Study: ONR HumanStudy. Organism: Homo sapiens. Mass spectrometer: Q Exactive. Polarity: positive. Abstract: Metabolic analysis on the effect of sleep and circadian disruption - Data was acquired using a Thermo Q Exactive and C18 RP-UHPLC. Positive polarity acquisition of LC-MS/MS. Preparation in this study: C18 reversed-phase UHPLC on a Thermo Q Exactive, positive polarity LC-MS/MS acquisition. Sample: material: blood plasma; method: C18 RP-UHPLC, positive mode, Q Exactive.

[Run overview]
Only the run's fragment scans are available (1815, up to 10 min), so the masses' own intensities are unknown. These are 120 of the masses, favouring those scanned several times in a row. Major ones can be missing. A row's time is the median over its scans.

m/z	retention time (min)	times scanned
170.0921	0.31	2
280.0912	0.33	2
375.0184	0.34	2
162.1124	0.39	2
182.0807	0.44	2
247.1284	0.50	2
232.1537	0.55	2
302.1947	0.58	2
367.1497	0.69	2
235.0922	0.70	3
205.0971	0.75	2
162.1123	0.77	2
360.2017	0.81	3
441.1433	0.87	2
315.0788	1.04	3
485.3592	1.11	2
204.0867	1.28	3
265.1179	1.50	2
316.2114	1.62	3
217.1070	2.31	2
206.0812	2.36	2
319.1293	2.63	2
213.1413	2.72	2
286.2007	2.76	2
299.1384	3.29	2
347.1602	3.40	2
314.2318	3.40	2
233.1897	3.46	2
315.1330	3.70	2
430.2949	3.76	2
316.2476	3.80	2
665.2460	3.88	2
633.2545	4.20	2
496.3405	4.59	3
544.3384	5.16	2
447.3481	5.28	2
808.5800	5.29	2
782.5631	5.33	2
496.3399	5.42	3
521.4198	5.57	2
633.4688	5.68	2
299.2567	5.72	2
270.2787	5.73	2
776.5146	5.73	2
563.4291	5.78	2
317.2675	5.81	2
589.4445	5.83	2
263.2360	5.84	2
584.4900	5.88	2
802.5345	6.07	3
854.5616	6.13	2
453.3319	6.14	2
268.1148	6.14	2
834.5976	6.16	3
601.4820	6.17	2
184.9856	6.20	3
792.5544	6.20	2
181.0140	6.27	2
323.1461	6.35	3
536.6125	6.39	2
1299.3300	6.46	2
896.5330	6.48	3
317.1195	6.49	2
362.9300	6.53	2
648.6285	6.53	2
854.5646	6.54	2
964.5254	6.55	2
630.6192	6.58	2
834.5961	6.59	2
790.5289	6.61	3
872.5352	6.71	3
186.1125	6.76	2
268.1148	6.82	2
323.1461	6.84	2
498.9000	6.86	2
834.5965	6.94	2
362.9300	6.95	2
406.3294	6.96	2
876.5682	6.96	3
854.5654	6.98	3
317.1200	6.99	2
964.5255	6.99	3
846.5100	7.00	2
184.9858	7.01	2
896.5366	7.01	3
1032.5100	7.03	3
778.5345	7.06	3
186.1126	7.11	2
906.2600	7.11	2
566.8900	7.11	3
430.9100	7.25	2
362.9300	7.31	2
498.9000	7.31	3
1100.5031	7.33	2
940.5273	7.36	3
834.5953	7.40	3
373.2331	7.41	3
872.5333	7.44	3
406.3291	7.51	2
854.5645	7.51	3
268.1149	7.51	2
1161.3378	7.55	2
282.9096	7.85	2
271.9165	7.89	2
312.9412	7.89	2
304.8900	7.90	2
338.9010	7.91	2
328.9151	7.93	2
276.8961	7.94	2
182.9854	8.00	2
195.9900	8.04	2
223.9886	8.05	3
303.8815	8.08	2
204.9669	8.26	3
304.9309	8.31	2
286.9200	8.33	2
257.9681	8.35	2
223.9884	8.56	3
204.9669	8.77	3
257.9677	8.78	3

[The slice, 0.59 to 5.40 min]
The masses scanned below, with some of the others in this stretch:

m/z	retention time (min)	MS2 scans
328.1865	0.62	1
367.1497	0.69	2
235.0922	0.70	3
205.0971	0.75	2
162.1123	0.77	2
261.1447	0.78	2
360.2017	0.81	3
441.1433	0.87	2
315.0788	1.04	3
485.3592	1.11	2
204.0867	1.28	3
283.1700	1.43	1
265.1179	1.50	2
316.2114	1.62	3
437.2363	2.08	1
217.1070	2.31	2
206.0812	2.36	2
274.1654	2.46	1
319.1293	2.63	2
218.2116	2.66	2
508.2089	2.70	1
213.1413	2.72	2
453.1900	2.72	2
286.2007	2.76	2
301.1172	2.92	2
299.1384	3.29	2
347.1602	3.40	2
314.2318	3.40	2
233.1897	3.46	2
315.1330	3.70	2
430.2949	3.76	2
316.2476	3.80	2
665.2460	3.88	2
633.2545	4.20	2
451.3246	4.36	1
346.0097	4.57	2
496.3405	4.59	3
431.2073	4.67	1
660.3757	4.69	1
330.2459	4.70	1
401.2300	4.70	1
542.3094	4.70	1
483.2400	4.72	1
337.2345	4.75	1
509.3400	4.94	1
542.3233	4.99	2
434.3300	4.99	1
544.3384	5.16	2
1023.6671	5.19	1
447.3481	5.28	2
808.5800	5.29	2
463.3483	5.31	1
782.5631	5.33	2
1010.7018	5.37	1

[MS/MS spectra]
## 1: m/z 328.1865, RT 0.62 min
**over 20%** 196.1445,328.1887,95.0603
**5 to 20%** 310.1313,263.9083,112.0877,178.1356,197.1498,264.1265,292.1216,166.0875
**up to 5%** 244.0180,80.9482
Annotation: Losses from the precursor: C5H8O4 to 196.1445. Low-mass fragments fit 95.0603 C5H7N2+.

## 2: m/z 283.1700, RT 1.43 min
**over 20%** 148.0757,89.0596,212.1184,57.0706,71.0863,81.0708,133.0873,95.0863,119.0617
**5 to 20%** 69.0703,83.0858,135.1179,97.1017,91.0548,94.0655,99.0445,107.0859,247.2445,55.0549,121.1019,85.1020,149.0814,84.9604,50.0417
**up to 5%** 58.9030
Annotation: Low-mass fragments fit 121.1019 C9H13+, 107.0859 C8H11+, 99.0445 C5H7O2+, 97.1017 C7H13+, 95.0863 C7H11+, 94.0655 C6H8N+, 91.0548 C7H7+, 89.0596 C4H9O2+, 85.1020 C6H13+, 83.0858 C6H11+, 81.0708 C6H9+, 71.0863 C5H11+, 69.0703 C5H9+, 57.0706 C4H9+, 55.0549 C4H7+. Possible markers: 89.0596 (polyethylene glycol unit).

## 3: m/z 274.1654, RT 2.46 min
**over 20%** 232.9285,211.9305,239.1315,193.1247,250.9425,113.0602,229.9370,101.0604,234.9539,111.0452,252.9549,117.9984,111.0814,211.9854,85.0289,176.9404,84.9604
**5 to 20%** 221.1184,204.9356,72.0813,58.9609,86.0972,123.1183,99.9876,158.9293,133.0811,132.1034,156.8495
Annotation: Best ion formula, uncertain: C13H24NO5+. The call may need more than this one scan.

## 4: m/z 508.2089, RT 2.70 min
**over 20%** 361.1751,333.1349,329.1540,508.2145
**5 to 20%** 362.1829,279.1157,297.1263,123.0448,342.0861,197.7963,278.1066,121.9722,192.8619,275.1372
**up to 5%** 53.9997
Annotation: Low-mass fragments fit 123.0448 C7H7O2+. Formula candidates: C25H35NO8P+, score 0.14.

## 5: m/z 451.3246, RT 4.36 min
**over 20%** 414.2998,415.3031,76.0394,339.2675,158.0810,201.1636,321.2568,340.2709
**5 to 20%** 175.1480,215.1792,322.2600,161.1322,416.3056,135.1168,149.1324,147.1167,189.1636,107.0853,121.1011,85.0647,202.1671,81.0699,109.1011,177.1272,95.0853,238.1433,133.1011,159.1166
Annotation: [M+H]+ of C26H43NO5: Glycoursodeoxycholic acid, CC(CCC(=O)NCC(=O)O)C1CCC2C3C(O)CC4CC(O)CCC4(C)C3CCC12C, or an isomer much like it. Likely class: Steroids and steroid derivatives. What was isolated is the M+1 isotope of that ion.

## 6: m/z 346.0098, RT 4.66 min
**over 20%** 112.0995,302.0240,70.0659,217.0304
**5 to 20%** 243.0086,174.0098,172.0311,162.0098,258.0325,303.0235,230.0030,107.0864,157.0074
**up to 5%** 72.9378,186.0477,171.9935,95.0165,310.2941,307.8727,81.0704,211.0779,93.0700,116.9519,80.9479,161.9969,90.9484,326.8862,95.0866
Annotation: Low-mass fragments fit 107.0864 C8H11+, 70.0659 C4H8N+. Possible markers: 70.0659 (proline immonium).

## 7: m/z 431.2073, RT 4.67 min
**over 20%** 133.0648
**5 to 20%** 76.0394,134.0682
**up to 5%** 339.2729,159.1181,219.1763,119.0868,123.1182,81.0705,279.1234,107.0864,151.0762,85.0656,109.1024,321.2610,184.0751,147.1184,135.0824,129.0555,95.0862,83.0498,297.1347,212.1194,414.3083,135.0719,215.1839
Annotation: Best ion formula, uncertain: C24H31O7+. This scan alone may not settle the call.
Peak assignments:
  133.0648 C9H9O+

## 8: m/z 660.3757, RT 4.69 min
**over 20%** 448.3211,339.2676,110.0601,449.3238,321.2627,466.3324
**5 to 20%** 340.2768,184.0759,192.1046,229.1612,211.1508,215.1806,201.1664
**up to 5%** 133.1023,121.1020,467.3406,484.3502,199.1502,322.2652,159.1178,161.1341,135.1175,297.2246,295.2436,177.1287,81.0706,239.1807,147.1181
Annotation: Best ion formula, uncertain: C36H54NO10+. Likely class: Steroids and steroid derivatives.
Peak assignments:
  110.0601 C6H8NO+
  121.1020 C9H13+
  135.1175 C10H15+
  159.1178 C12H15+
  184.0759 C12H10NO+
  215.1806 C16H23+
  321.2627 C17H37O5+
  339.2676 C24H35O+
  340.2768 C24H36O+•
  448.3211 C30H42NO2+
  466.3324 C30H44NO3+

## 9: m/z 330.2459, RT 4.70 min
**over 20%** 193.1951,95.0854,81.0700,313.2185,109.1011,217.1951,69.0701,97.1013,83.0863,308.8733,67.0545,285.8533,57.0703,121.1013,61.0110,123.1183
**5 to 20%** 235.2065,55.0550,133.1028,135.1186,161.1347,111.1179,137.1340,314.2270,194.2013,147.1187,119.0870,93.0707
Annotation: Losses from the precursor: NH3 to 313.2185. Formula candidates: C18H36NO2S+, score 0.54. Top candidate: [M+H]+ of C18H35NO2S. Assuming C18H36NO2S+: fragments: 313.2185 C18H33O2S+, 235.2065 C16H27O+, 217.1951 C16H25+, 193.1951 C14H25+, 121.1013 C9H13+, 109.1011 C8H13+, 97.1013 C7H13+, 95.0854 C7H11+, 93.0707 C7H9+, 83.0863 C6H11+, 81.0700 C6H9+, 69.0701 C5H9+, 67.0545 C5H7+, 61.0110 C2H5S+, 57.0703 C4H9+, 55.0550 C4H7+.

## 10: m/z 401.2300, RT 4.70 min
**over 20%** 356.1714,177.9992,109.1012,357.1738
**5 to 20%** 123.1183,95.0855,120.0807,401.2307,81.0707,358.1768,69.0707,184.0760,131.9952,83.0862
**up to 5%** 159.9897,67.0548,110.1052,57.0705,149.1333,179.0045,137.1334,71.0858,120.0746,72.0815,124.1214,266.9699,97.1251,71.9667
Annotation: Losses from the precursor: C2H7N to 356.1714. Low-mass fragments fit 120.0807 C8H10N+, 109.1012 C8H13+, 95.0855 C7H11+, 83.0862 C6H11+, 81.0707 C6H9+, 69.0707 C5H9+.

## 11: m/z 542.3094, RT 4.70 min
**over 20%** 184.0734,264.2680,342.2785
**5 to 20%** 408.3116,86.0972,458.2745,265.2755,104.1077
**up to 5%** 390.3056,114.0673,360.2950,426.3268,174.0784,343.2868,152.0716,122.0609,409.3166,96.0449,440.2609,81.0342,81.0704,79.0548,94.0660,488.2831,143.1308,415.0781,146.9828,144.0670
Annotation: Best ion formula, uncertain: C24H49NO10P+. This scan alone may not settle the call.
Peak assignments:
  86.0972 C5H12N+
  104.1077 C5H14NO+
  184.0734 C5H15NO4P+
  264.2680 C18H34N+
  342.2785 C23H36NO+

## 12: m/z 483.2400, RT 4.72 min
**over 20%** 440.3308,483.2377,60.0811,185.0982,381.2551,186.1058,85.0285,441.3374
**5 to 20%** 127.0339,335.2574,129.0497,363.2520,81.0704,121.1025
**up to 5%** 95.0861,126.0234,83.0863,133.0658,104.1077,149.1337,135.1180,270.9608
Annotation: Low-mass fragments fit 85.0285 C4H5O2+, 81.0704 C6H9+, 60.0811 C3H10N+. Possible markers: 85.0285 (the acylcarnitine marker).

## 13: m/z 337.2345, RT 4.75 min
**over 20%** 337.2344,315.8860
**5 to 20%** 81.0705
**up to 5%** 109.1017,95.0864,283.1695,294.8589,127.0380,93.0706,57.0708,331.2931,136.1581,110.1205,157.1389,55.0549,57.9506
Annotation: Best ion formula, uncertain: C18H34NaO4+. This scan alone may not settle the call.

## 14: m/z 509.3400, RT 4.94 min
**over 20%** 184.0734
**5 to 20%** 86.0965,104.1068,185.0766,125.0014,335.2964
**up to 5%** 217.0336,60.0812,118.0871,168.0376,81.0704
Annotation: Low-mass fragments fit 104.1068 C5H14NO+, 86.0965 C5H12N+.

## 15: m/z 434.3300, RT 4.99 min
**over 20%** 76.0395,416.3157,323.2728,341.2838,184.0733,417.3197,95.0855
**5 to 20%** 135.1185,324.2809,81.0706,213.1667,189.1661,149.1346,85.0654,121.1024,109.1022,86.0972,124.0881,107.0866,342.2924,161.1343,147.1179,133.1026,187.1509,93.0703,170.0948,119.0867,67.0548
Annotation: Low-mass fragments fit 109.1022 C8H13+, 95.0855 C7H11+, 93.0703 C7H9+, 86.0972 C5H12N+, 85.0654 C5H9O+, 81.0706 C6H9+, 76.0395 C2H6NO2+, 67.0548 C5H7+.

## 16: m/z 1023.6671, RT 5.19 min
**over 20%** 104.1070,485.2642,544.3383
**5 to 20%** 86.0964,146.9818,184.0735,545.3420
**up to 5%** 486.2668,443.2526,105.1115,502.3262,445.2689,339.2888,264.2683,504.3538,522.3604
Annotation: Low-mass fragments fit 104.1070 C5H14NO+, 86.0964 C5H12N+. Possible markers: 104.1070 (choline).

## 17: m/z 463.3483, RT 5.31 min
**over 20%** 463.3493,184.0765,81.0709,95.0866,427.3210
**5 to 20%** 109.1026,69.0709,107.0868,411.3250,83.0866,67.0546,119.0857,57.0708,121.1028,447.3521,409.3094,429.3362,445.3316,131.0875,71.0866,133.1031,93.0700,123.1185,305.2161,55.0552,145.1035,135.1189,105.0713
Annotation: Low-mass fragments fit 119.0857 C9H11+, 93.0700 C7H9+, 69.0709 C5H9+, 67.0546 C5H7+, 57.0708 C4H9+, 55.0552 C4H7+.

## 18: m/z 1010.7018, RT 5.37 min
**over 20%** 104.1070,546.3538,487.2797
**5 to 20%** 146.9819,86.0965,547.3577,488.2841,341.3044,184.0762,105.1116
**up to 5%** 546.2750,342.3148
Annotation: Low-mass fragments fit 104.1070 C5H14NO+, 86.0965 C5H12N+. Possible markers: 104.1070 (choline).

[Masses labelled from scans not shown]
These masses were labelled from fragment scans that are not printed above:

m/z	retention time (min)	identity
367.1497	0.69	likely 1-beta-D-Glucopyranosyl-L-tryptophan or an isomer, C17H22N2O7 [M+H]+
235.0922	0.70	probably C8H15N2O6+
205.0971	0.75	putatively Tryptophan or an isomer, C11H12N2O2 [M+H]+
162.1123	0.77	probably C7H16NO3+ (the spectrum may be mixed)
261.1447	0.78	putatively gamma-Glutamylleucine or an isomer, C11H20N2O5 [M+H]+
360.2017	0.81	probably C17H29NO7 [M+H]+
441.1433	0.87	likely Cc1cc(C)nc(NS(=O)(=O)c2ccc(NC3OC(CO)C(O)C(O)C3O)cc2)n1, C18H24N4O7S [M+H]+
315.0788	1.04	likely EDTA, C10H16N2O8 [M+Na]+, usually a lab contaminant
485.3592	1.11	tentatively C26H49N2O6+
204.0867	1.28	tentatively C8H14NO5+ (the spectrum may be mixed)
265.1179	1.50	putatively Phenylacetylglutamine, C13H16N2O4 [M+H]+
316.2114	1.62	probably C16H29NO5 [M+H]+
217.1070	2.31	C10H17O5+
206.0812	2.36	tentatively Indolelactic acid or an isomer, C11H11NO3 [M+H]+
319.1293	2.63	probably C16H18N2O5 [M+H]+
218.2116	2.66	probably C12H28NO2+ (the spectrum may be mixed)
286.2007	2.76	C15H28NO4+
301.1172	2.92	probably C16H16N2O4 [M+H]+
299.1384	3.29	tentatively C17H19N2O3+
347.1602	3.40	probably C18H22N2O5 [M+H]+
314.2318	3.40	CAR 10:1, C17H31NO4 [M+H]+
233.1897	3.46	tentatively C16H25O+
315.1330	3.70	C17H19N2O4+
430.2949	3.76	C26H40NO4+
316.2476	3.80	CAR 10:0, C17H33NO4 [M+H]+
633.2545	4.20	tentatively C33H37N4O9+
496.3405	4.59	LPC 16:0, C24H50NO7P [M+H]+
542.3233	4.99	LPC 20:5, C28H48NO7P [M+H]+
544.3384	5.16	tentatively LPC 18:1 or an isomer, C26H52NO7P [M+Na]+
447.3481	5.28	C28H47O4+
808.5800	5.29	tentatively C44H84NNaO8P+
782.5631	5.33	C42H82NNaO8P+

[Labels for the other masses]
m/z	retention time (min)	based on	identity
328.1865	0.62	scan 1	not assigned
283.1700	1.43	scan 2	not assigned
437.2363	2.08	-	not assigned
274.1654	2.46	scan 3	tentatively C13H24NO5+
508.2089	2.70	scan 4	not assigned
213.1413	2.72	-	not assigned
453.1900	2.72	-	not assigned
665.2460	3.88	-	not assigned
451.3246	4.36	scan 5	perhaps an isotope peak of C26H44NO5+
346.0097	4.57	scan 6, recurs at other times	not assigned (perhaps background, or a peak's tail)
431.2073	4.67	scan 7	tentatively C24H31O7+
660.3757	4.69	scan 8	tentatively C36H54NO10+
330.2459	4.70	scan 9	not assigned
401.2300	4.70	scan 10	not assigned
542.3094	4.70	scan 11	tentatively C24H49NO10P+
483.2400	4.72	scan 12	not assigned
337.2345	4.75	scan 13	tentatively C18H34NaO4+
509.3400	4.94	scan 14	not assigned
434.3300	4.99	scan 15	not assigned
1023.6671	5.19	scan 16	not assigned
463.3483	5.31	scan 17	not assigned
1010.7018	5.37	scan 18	not assigned